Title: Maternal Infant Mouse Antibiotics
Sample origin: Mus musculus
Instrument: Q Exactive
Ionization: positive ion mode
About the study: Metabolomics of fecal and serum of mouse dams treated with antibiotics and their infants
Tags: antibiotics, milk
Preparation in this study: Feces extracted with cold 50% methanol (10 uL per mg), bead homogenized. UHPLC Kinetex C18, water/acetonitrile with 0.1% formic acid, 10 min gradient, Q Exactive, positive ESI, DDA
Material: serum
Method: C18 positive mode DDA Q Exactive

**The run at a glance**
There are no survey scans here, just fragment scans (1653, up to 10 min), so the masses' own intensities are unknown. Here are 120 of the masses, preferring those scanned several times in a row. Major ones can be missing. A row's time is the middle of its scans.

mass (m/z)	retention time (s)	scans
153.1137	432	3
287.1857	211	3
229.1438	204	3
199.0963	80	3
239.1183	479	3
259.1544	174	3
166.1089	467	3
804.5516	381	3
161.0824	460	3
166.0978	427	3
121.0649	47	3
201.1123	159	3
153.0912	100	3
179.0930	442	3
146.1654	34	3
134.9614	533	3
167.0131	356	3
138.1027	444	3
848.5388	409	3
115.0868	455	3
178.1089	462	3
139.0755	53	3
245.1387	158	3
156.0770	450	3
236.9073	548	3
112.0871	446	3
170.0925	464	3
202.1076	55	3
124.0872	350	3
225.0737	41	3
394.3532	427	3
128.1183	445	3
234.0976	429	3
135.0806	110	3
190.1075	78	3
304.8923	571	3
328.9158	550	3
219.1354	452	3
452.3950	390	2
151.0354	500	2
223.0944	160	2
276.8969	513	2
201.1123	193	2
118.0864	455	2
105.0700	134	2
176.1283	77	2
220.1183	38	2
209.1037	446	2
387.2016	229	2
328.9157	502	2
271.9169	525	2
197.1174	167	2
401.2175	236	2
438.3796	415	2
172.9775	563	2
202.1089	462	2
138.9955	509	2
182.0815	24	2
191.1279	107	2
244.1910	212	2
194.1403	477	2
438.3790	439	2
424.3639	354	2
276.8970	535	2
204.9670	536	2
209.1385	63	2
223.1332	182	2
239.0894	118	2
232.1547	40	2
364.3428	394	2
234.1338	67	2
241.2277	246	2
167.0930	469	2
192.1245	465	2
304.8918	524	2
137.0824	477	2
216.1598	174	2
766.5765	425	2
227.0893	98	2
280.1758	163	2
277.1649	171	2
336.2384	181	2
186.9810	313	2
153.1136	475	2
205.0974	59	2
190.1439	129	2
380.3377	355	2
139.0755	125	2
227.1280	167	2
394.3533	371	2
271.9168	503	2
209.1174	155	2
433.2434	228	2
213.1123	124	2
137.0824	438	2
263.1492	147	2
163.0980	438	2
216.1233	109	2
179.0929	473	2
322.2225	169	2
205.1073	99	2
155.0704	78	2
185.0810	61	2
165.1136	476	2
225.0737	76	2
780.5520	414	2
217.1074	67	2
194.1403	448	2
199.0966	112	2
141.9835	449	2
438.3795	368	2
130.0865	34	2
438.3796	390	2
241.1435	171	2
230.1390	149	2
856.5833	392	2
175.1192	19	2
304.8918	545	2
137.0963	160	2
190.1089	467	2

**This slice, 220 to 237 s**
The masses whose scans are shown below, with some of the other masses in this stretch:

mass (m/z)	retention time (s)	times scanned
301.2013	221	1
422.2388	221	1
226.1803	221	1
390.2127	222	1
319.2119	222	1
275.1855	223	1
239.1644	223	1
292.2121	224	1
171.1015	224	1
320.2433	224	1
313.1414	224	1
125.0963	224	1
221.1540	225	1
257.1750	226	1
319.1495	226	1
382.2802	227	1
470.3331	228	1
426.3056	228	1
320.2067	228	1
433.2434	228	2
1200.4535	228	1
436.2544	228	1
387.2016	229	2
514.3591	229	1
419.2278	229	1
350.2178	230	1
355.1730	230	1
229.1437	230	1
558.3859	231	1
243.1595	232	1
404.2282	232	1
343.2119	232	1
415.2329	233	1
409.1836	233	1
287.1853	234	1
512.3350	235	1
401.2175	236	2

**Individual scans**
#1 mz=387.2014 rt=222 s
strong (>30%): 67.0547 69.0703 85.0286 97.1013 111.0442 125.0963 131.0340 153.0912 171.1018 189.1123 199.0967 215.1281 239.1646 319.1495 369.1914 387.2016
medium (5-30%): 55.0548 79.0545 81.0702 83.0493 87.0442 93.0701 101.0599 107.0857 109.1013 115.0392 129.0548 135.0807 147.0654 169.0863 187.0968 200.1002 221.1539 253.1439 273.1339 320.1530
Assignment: Composition C19H31O8+; not identified further. Estimated probability 0.94.
Annotated peaks: 55.0548: C4H7+ | 67.0547: C5H7+ | 69.0703: C5H9+ | 79.0545: C6H7+ | 81.0702: C6H9+ | 83.0493: C5H7O+ | 85.0286: C4H5O2+ | 87.0442: C4H7O2+ | 93.0701: C7H9+ | 97.1013: C7H13+ | 101.0599: C5H9O2+ | 107.0857: C8H11+ | 109.1013: C8H13+ | 111.0442: C6H7O2+ | 115.0392: C5H7O3+ | 125.0963: C8H13O+ | 129.0548: C6H9O3+ | 131.0340: C5H7O4+ | 135.0807: C9H11O+ | 147.0654: C6H11O4+ | 153.0912: C9H13O2+ | 169.0863: C9H13O3+ | 171.1018: C9H15O3+ | 187.0968: C9H15O4+ | 189.1123: C9H17O4+ | 199.0967: C10H15O4+ | 215.1281: C11H19O4+ | 221.1539: C14H21O2+ | 239.1646: C14H23O3+ | 253.1439: C14H21O4+ | 273.1339: C13H21O6+ | 369.1914: C19H29O7+ | 387.2016: C19H31O8+ precursor

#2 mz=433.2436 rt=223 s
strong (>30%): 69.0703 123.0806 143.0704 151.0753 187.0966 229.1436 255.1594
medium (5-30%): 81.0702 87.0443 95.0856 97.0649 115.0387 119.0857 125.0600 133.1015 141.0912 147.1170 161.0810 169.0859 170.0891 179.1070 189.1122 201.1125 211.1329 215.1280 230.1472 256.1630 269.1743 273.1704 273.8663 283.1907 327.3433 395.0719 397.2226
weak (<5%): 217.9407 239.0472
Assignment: Composition C21H37O9+; not identified further. Estimated probability 0.96.
Annotated peaks: 69.0703: C5H9+ | 81.0702: C6H9+ | 87.0443: C4H7O2+ | 95.0856: C7H11+ | 97.0649: C6H9O+ | 115.0387: C5H7O3+ | 119.0857: C9H11+ | 123.0806: C8H11O+ | 125.0600: C7H9O2+ | 133.1015: C10H13+ | 141.0912: C8H13O2+ | 143.0704: C7H11O3+ | 147.1170: C11H15+ | 151.0753: C9H11O2+ | 161.0810: C7H13O4+ | 169.0859: C9H13O3+ | 179.1070: C11H15O2+ | 187.0966: C9H15O4+ | 189.1122: C9H17O4+ | 201.1125: C10H17O4+ | 211.1329: C12H19O3+ | 215.1280: C11H19O4+ | 229.1436: C12H21O4+ | 255.1594: C14H23O4+ | 269.1743: C15H25O4+ | 273.1704: C14H25O5+ | 283.1907: C16H27O4+ | 397.2226: C21H33O7+

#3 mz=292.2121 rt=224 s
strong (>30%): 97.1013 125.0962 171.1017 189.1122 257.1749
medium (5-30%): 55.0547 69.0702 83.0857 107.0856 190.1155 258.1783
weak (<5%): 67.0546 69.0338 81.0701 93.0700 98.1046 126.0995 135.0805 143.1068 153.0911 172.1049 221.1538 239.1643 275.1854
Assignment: Tentatively neopentyl glycol azelate, CC(C)(CO)COC(=O)CCCCCCCC(=O)O (C14H26O5, [M+NH4]+). Estimated probability 0.54. Likely class: Hydroxy acids and derivatives.
Candidates for C14H26O5 [M+NH4]+, with the chance of each: 0.54 neopentyl glycol azelate, CC(C)(CO)COC(=O)CCCCCCCC(=O)O | 0.04 9-(5-hydroxypentoxy)-9-oxononanoic acid, O=C(O)CCCCCCCC(=O)OCCCCCO | 0.42 something else
Annotated peaks: 55.0547: C4H7+ | 69.0702: C5H9+ | 83.0857: C6H11+ | 97.1013: C7H13+ | 107.0856: C8H11+ | 125.0962: C8H13O+ | 135.0805: C9H11O+ | 153.0911: C9H13O2+ | 189.1122: C9H17O4+ | 257.1749: C14H25O4+

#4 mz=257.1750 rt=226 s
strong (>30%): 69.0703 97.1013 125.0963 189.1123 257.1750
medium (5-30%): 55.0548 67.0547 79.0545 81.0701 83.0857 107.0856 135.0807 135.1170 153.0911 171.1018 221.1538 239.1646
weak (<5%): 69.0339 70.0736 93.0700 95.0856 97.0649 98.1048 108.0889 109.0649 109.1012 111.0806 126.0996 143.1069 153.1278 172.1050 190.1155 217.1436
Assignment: Comes out with scan 3, and together they fit one molecule, C14H26O5, as [M+NH4]+ there and [M+H-H2O]+ here. The ion is then C14H25O4+.
Annotated peaks: 55.0548: C4H7+ | 67.0547: C5H7+ | 69.0339: C4H5O+ | 69.0703: C5H9+ | 79.0545: C6H7+ | 81.0701: C6H9+ | 83.0857: C6H11+ | 93.0700: C7H9+ | 97.1013: C7H13+ | 107.0856: C8H11+ | 109.1012: C8H13+ | 111.0806: C7H11O+ | 125.0963: C8H13O+ | 135.0807: C9H11O+ | 135.1170: C10H15+ | 143.1069: C8H15O2+ | 153.0911: C9H13O2+ | 153.1278: C10H17O+ | 171.1018: C9H15O3+ | 189.1123: C9H17O4+ | 221.1538: C14H21O2+ | 239.1646: C14H23O3+ | 257.1750: C14H25O4+ precursor

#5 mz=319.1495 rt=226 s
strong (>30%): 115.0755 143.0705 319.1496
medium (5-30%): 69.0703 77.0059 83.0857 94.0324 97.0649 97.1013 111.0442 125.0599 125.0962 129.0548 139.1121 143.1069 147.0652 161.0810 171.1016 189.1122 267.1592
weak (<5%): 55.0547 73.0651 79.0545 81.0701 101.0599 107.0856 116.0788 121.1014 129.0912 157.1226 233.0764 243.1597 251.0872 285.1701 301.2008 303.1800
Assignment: Elutes with scan 3, and the two masses fit one molecule, C14H26O5, as [M+NH4]+ there and [M+2Na-H]+ here. From this scan alone: Small ions: 171.1016 C9H15O3+, 161.0810 C7H13O4+, 147.0652 C6H11O4+, 143.1069 C8H15O2+, 143.0705 C7H11O3+, 139.1121 C9H15O+, 129.0548 C6H9O3+, 125.0962 C8H13O+, 125.0599 C7H9O2+, 115.0755 C6H11O2+, 111.0442 C6H7O2+, 97.1013 C7H13+, 97.0649 C6H9O+, 83.0857 C6H11+, 69.0703 C5H9+. Formula candidates: C13H23N2O7+, score 0.16. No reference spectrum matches.

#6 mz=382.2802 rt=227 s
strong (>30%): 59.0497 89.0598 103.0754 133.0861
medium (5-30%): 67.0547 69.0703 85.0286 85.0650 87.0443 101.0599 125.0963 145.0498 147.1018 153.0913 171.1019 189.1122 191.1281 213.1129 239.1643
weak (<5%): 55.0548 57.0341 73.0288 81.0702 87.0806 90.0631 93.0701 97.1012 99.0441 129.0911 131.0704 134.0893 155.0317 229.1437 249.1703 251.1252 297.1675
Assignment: Ion formula probably C18H40NO7+. Estimated probability 0.66.
Annotated peaks: 59.0497: C3H7O+ | 67.0547: C5H7+ | 69.0703: C5H9+ | 73.0288: C3H5O2+ | 85.0286: C4H5O2+ | 85.0650: C5H9O+ | 87.0443: C4H7O2+ | 89.0598: C4H9O2+ | 101.0599: C5H9O2+ | 103.0754: C5H11O2+ | 125.0963: C8H13O+ | 133.0861: C6H13O3+ | 145.0498: C6H9O4+ | 147.1018: C7H15O3+ | 153.0913: C9H13O2+ | 171.1019: C9H15O3+ | 189.1122: C9H17O4+ | 191.1281: C9H19O4+ | 249.1703: C12H25O5+

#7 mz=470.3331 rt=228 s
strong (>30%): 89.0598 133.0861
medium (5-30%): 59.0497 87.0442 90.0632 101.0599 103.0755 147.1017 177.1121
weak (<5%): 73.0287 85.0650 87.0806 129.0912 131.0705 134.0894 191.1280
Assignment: Ion C22H48NO9+, likely [M+NH4]+ of C22H44O9; structure open. Estimated probability 0.86.
Candidates for C22H44O9 [M+NH4]+, with the chance of each: 0.16 C=CCOCCOCCOCCOCCOCCOCCOCCOCCOC(C)C | 0.84 something else
Annotated peaks: 59.0497: C3H7O+ | 87.0442: C4H7O2+ | 89.0598: C4H9O2+ | 101.0599: C5H9O2+ | 103.0755: C5H11O2+ | 133.0861: C6H13O3+ | 147.1017: C7H15O3+ | 177.1121: C8H17O4+

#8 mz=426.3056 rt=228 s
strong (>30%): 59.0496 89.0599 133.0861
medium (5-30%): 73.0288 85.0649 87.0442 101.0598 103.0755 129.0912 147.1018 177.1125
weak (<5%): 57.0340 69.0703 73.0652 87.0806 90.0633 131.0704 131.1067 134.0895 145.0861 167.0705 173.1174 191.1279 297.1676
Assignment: Ion C20H44NO8+, likely [M+NH4]+ of C20H40O8; structure open. Estimated probability 0.74.
Annotated peaks: 59.0496: C3H7O+ | 73.0288: C3H5O2+ | 85.0649: C5H9O+ | 87.0442: C4H7O2+ | 89.0599: C4H9O2+ | 101.0598: C5H9O2+ | 103.0755: C5H11O2+ | 129.0912: C7H13O2+ | 133.0861: C6H13O3+ | 147.1018: C7H15O3+ | 167.0705: C9H11O3+ | 177.1125: C8H17O4+ | 191.1279: C9H19O4+

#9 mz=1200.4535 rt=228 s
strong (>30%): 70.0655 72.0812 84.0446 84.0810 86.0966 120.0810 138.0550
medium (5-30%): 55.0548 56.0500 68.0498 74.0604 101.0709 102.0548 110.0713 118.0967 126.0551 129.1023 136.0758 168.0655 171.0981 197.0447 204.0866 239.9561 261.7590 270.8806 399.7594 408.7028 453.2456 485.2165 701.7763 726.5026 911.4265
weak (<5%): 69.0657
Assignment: Small ions: 168.0655 C8H10NO3+, 138.0550 C7H8NO2+, 136.0758 C8H10NO+, 129.1023 C6H13N2O+, 126.0551 C6H8NO2+, 120.0810 C8H10N+, 110.0713 C5H8N3+, 102.0548 C4H8NO2+, 101.0709 C4H9N2O+, 86.0966 C5H12N+, 84.0810 C5H10N+, 84.0446 C4H6NO+, 74.0604 C3H8NO+, 72.0812 C4H10N+, 70.0655 C4H8N+, 68.0498 C4H6N+, 56.0500 C3H6N+, 55.0548 C4H7+. Often a marker: 120.0810 (phenylalanine immonium), 110.0713 (histidine immonium), 86.0966 (leucine or isoleucine immonium); isomers are possible. No confident formula. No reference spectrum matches.

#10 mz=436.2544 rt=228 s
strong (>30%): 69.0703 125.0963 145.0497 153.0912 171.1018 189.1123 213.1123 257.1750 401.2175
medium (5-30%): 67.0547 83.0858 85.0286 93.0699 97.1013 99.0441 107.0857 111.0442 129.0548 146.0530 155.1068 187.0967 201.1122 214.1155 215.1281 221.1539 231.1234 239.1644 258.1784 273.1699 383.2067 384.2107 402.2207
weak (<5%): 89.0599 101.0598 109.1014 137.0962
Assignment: Ion C20H38NO9+, likely [M+NH4]+ of C20H34O9; structure open. Estimated probability 0.95.
Annotated peaks: 67.0547: C5H7+ | 69.0703: C5H9+ | 83.0858: C6H11+ | 85.0286: C4H5O2+ | 89.0599: C4H9O2+ | 93.0699: C7H9+ | 97.1013: C7H13+ | 99.0441: C5H7O2+ | 101.0598: C5H9O2+ | 107.0857: C8H11+ | 109.1014: C8H13+ | 111.0442: C6H7O2+ | 125.0963: C8H13O+ | 129.0548: C6H9O3+ | 137.0962: C9H13O+ | 145.0497: C6H9O4+ | 153.0912: C9H13O2+ | 155.1068: C9H15O2+ | 171.1018: C9H15O3+ | 187.0967: C9H15O4+ | 189.1123: C9H17O4+ | 201.1122: C10H17O4+ | 213.1123: C11H17O4+ | 215.1281: C11H19O4+ | 221.1539: C14H21O2+ | 231.1234: C11H19O5+ | 239.1644: C14H23O3+ | 257.1750: C14H25O4+ | 273.1699: C14H25O5+ | 383.2067: C20H31O7+ | 401.2175: C20H33O8+

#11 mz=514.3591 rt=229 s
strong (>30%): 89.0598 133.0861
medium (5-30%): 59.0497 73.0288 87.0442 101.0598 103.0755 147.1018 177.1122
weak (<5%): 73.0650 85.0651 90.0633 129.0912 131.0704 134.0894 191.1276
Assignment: Ion C24H52NO10+, likely [M+NH4]+ of C24H48O10; structure open. Estimated probability 0.90.
Annotated peaks: 59.0497: C3H7O+ | 73.0288: C3H5O2+ | 87.0442: C4H7O2+ | 89.0598: C4H9O2+ | 101.0598: C5H9O2+ | 103.0755: C5H11O2+ | 129.0912: C7H13O2+ | 133.0861: C6H13O3+ | 147.1018: C7H15O3+ | 177.1122: C8H17O4+

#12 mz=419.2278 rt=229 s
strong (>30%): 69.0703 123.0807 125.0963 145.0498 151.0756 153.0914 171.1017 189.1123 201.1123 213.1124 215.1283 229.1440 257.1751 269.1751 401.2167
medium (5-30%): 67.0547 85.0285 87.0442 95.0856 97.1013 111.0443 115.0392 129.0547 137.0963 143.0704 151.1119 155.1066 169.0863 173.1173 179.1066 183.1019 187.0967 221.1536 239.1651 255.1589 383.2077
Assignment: Appears at about the same time as scan 10, and together they fit one molecule, C20H34O9, as [M+NH4]+ there and [M+H]+ here. That would make the ion C20H35O9+.
Annotated peaks: 67.0547: C5H7+ | 69.0703: C5H9+ | 85.0285: C4H5O2+ | 87.0442: C4H7O2+ | 95.0856: C7H11+ | 97.1013: C7H13+ | 111.0443: C6H7O2+ | 115.0392: C5H7O3+ | 123.0807: C8H11O+ | 125.0963: C8H13O+ | 129.0547: C6H9O3+ | 137.0963: C9H13O+ | 143.0704: C7H11O3+ | 145.0498: C6H9O4+ | 151.0756: C9H11O2+ | 151.1119: C10H15O+ | 153.0914: C9H13O2+ | 155.1066: C9H15O2+ | 169.0863: C9H13O3+ | 171.1017: C9H15O3+ | 173.1173: C9H17O3+ | 179.1066: C11H15O2+ | 183.1019: C10H15O3+ | 187.0967: C9H15O4+ | 189.1123: C9H17O4+ | 201.1123: C10H17O4+ | 213.1124: C11H17O4+ | 215.1283: C11H19O4+ | 221.1536: C14H21O2+ | 229.1440: C12H21O4+ | 239.1651: C14H23O3+ | 255.1589: C14H23O4+ | 257.1751: C14H25O4+ | 269.1751: C15H25O4+ | 383.2077: C20H31O7+ | 401.2167: C20H33O8+

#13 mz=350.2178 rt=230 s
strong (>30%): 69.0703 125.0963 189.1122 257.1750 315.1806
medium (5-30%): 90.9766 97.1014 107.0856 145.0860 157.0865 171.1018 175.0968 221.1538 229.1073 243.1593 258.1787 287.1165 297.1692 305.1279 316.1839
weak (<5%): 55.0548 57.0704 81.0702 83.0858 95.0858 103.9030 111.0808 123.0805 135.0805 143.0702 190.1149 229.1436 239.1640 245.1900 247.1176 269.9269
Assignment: Ion C16H32NO7+, likely [M+NH4]+ of C16H28O7; structure open. Estimated probability 0.99.
Annotated peaks: 55.0548: C4H7+ | 69.0703: C5H9+ | 83.0858: C6H11+ | 97.1014: C7H13+ | 107.0856: C8H11+ | 111.0808: C7H11O+ | 125.0963: C8H13O+ | 135.0805: C9H11O+ | 145.0860: C7H13O3+ | 157.0865: C8H13O3+ | 171.1018: C9H15O3+ | 175.0968: C8H15O4+ | 189.1122: C9H17O4+ | 221.1538: C14H21O2+ | 229.1436: C12H21O4+ | 243.1593: C13H23O4+ | 247.1176: C11H19O6+ | 257.1750: C14H25O4+ | 297.1692: C16H25O5+ | 315.1806: C16H27O6+

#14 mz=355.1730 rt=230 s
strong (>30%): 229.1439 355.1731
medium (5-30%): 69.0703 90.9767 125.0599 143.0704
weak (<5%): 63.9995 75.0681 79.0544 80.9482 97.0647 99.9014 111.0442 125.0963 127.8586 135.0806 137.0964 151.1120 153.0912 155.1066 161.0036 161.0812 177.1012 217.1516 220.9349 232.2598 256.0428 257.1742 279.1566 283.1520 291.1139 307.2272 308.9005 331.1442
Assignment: Elutes with scan 13, and together they fit one molecule, C16H28O7, as [M+NH4]+ there and [M+Na]+ here. That would make the ion C16H28NaO7+.
Annotated peaks: 69.0703: C5H9+ | 79.0544: C6H7+ | 97.0647: C6H9O+ | 111.0442: C6H7O2+ | 125.0599: C7H9O2+ | 125.0963: C8H13O+ | 135.0806: C9H11O+ | 137.0964: C9H13O+ | 143.0704: C7H11O3+ | 151.1120: C10H15O+ | 153.0912: C9H13O2+ | 155.1066: C9H15O2+ | 161.0812: C7H13O4+ | 229.1439: C12H21O4+ | 257.1742: C14H25O4+ | 279.1566: C14H24NaO4+ | 283.1520: C13H24NaO5+ | 355.1731: C16H28NaO7+ precursor

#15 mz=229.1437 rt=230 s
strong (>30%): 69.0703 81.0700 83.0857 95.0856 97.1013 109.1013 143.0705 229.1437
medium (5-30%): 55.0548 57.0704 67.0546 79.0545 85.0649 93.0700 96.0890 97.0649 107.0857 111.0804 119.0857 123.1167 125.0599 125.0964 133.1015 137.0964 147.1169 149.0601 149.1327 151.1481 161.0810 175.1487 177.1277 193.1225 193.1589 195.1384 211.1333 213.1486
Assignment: Composition C12H21O4+; not identified further. Estimated probability 0.99.
Annotated peaks: 55.0548: C4H7+ | 57.0704: C4H9+ | 67.0546: C5H7+ | 69.0703: C5H9+ | 79.0545: C6H7+ | 81.0700: C6H9+ | 83.0857: C6H11+ | 85.0649: C5H9O+ | 93.0700: C7H9+ | 95.0856: C7H11+ | 97.0649: C6H9O+ | 97.1013: C7H13+ | 107.0857: C8H11+ | 109.1013: C8H13+ | 111.0804: C7H11O+ | 119.0857: C9H11+ | 123.1167: C9H15+ | 125.0599: C7H9O2+ | 125.0964: C8H13O+ | 133.1015: C10H13+ | 137.0964: C9H13O+ | 143.0705: C7H11O3+ | 147.1169: C11H15+ | 149.0601: C9H9O2+ | 149.1327: C11H17+ | 151.1481: C11H19+ | 161.0810: C7H13O4+ | 193.1225: C12H17O2+ | 211.1333: C12H19O3+ | 229.1437: C12H21O4+ precursor

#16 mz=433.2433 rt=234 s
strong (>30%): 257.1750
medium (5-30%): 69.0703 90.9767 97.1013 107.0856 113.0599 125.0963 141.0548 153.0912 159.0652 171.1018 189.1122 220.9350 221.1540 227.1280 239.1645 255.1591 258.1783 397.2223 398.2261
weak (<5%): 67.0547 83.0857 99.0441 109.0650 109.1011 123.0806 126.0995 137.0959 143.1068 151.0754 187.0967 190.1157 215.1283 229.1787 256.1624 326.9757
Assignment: Ion C21H37O9+, likely [M+H]+ of C21H36O9; structure open. Estimated probability 0.86.
Annotated peaks: 69.0703: C5H9+ | 97.1013: C7H13+ | 107.0856: C8H11+ | 113.0599: C6H9O2+ | 125.0963: C8H13O+ | 141.0548: C7H9O3+ | 143.1068: C8H15O2+ | 153.0912: C9H13O2+ | 159.0652: C7H11O4+ | 171.1018: C9H15O3+ | 187.0967: C9H15O4+ | 189.1122: C9H17O4+ | 221.1540: C14H21O2+ | 227.1280: C12H19O4+ | 239.1645: C14H23O3+ | 255.1591: C14H23O4+ | 257.1750: C14H25O4+ | 397.2223: C21H33O7+

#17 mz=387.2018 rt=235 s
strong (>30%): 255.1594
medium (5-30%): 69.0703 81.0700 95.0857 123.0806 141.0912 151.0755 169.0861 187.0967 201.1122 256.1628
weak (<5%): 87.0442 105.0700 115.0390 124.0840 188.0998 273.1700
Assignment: Ion C19H31O8+, likely [M+H]+ of C19H30O8; structure open. Estimated probability 0.87.
Annotated peaks: 69.0703: C5H9+ | 81.0700: C6H9+ | 95.0857: C7H11+ | 123.0806: C8H11O+ | 141.0912: C8H13O2+ | 151.0755: C9H11O2+ | 169.0861: C9H13O3+ | 187.0967: C9H15O4+ | 201.1122: C10H17O4+ | 255.1594: C14H23O4+

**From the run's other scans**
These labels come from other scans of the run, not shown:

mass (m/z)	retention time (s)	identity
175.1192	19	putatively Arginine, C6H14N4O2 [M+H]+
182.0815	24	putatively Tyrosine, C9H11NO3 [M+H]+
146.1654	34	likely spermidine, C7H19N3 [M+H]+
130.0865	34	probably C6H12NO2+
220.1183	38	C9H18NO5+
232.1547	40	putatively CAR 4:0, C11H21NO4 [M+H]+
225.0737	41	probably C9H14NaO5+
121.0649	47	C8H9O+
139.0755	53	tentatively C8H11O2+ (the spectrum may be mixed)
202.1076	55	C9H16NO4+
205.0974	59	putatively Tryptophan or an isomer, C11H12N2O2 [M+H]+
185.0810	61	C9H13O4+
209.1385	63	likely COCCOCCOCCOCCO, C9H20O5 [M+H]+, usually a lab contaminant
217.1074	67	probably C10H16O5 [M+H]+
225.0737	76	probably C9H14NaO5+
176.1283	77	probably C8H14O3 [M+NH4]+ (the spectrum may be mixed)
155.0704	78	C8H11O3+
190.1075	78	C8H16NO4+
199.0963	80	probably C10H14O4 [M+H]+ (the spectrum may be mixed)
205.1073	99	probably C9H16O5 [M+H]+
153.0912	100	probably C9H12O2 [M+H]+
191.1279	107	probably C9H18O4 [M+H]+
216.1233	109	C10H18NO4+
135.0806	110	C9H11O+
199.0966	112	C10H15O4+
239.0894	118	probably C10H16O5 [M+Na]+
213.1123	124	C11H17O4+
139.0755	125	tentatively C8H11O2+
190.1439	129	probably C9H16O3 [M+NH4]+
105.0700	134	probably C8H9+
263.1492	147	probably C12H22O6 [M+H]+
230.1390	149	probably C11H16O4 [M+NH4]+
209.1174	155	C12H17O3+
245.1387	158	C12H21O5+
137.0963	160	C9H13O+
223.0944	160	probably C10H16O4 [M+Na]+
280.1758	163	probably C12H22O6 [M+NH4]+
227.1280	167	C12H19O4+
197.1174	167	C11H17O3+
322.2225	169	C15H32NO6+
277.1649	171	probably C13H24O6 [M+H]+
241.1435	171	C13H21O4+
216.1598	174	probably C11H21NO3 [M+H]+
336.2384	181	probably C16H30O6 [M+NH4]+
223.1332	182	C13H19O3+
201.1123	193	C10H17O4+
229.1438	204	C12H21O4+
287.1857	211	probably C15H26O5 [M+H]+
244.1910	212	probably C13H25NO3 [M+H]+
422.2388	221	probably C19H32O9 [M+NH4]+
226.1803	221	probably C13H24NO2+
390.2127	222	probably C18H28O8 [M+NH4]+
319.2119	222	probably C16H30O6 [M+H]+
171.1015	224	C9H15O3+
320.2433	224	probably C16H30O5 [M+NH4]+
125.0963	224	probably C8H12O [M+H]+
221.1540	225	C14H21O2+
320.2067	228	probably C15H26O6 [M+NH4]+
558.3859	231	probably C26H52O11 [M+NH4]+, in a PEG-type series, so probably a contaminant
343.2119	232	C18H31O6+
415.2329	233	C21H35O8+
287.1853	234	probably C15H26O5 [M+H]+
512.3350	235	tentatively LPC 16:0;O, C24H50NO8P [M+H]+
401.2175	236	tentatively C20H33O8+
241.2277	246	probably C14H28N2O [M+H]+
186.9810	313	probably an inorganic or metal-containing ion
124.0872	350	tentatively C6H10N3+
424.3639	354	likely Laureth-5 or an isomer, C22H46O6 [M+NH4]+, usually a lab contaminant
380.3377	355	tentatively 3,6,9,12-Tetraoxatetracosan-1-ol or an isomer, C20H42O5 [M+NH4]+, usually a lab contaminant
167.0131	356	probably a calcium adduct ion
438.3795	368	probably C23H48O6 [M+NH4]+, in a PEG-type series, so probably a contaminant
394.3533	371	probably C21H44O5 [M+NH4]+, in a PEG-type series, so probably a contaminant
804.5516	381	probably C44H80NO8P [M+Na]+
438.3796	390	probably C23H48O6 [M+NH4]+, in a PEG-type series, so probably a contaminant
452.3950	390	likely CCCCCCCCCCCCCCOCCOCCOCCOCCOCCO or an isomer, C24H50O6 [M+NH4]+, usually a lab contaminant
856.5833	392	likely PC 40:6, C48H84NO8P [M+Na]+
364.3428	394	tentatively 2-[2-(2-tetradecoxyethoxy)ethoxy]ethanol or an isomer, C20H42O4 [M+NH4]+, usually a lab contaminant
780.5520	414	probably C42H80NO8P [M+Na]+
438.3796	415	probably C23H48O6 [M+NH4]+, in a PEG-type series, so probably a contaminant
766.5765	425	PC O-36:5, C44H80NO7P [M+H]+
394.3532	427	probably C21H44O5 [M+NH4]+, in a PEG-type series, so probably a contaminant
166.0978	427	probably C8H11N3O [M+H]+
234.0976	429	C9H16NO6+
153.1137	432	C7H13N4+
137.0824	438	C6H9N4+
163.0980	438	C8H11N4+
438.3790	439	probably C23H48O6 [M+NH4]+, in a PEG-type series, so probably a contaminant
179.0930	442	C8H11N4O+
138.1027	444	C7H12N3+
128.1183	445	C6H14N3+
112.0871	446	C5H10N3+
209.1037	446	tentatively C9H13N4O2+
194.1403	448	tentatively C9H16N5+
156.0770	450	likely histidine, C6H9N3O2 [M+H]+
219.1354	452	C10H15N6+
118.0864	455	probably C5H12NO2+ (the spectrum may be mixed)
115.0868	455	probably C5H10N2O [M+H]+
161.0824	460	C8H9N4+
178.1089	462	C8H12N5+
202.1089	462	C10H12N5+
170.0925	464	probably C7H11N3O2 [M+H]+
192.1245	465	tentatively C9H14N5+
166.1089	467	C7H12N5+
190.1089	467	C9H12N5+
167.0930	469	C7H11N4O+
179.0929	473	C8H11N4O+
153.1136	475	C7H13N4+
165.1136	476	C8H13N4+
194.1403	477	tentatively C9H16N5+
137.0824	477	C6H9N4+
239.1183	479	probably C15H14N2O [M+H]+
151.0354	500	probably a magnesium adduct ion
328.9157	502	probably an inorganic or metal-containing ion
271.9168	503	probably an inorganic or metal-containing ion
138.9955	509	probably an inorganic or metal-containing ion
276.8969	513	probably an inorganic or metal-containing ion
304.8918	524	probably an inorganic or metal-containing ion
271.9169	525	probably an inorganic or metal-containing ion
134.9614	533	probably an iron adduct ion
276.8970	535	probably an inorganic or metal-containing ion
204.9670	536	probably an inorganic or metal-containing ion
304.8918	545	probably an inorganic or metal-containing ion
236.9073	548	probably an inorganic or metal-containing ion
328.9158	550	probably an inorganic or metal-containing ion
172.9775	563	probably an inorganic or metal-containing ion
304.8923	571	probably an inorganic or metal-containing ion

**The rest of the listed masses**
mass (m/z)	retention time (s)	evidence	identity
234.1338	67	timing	probably [M+NH4]+ of the molecule that gives 217.1074 (C10H16O5)
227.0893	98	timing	probably [M+Na]+ of the molecule that gives 205.1073 (C9H16O5)
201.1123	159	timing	probably [M+H]+ of the molecule that gives 223.0944 (C10H16O4)
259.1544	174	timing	probably [M+H-H2O]+ of the molecule that gives 277.1649 (C13H24O6)
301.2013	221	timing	probably [M+H-H2O]+ of the molecule that gives 319.2119 (C16H30O6)
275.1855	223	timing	probably [M+H]+ of the molecule that gives 292.2121 (tentatively neopentyl glycol azelate), usually a lab contaminant
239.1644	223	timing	probably [M+H-2H2O]+ of the molecule that gives 292.2121 (tentatively neopentyl glycol azelate), usually a lab contaminant
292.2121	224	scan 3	tentatively neopentyl glycol azelate, C14H26O5 [M+NH4]+, usually a lab contaminant
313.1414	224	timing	probably [M+K]+ of the molecule that gives 292.2121 (tentatively neopentyl glycol azelate), usually a lab contaminant
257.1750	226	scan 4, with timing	probably [M+H-H2O]+ of the molecule that gives 292.2121 (tentatively neopentyl glycol azelate), usually a lab contaminant
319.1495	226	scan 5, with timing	probably [M+2Na-H]+ of the molecule that gives 292.2121 (tentatively neopentyl glycol azelate), usually a lab contaminant
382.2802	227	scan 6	tentatively C18H40NO7+, in a PEG-type series, so probably a contaminant
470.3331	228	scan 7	probably C22H44O9 [M+NH4]+, in a PEG-type series, so probably a contaminant
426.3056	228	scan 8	probably C20H40O8 [M+NH4]+, in a PEG-type series, so probably a contaminant
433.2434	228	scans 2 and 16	probably C21H36O9 [M+H]+
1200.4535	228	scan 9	not assigned
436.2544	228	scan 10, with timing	probably [M+NH4]+ of the molecule that gives 419.2278 (C20H34O9)
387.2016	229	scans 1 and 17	probably C19H30O8 [M+H]+
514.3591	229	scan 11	probably C24H48O10 [M+NH4]+, in a PEG-type series, so probably a contaminant
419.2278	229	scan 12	probably C20H34O9 [M+H]+
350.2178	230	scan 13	probably C16H28O7 [M+NH4]+
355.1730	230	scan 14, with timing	probably [M+Na]+ of the molecule that gives 350.2178 (C16H28O7)
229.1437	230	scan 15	C12H21O4+
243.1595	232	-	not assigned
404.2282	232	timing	probably [M+NH4]+ of the molecule that gives 387.2016 (C19H30O8)
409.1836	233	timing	probably [M+Na]+ of the molecule that gives 387.2016 (C19H30O8)
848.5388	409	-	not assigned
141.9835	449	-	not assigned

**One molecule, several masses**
- At 67 s, 2 masses probably come from one molecule, C10H16O5: 217.1074 [M+H]+ and 234.1338 [M+NH4]+.
- At 99 s, 2 masses probably come from one molecule, C9H16O5: 205.1073 [M+H]+ and 227.0893 [M+Na]+.
- At 160 s, 2 masses probably come from one molecule, C10H16O4: 223.0944 [M+Na]+ and 201.1123 [M+H]+.
- At 171 s, 2 masses probably come from one molecule, C13H24O6: 277.1649 [M+H]+ and 259.1544 [M+H-H2O]+.
- At 222 s, 2 masses probably come from one molecule, C16H30O6: 319.2119 [M+H]+ and 301.2013 [M+H-H2O]+.
- At 224 s, 6 masses probably come from one molecule, tentatively neopentyl glycol azelate (C14H26O5), usually a lab contaminant: 292.2121 [M+NH4]+, 275.1855 [M+H]+, 313.1414 [M+K]+, 257.1750 [M+H-H2O]+, 239.1644 [M+H-2H2O]+ and 319.1495 [M+2Na-H]+.
- At 229 s, 3 masses probably come from one molecule, C19H30O8: 387.2016 [M+H]+, 409.1836 [M+Na]+ and 404.2282 [M+NH4]+.
- At 229 s, 2 masses probably come from one molecule, C20H34O9: 419.2278 [M+H]+ and 436.2544 [M+NH4]+.
- At 230 s, 2 masses probably come from one molecule, C16H28O7: 350.2178 [M+NH4]+ and 355.1730 [M+Na]+.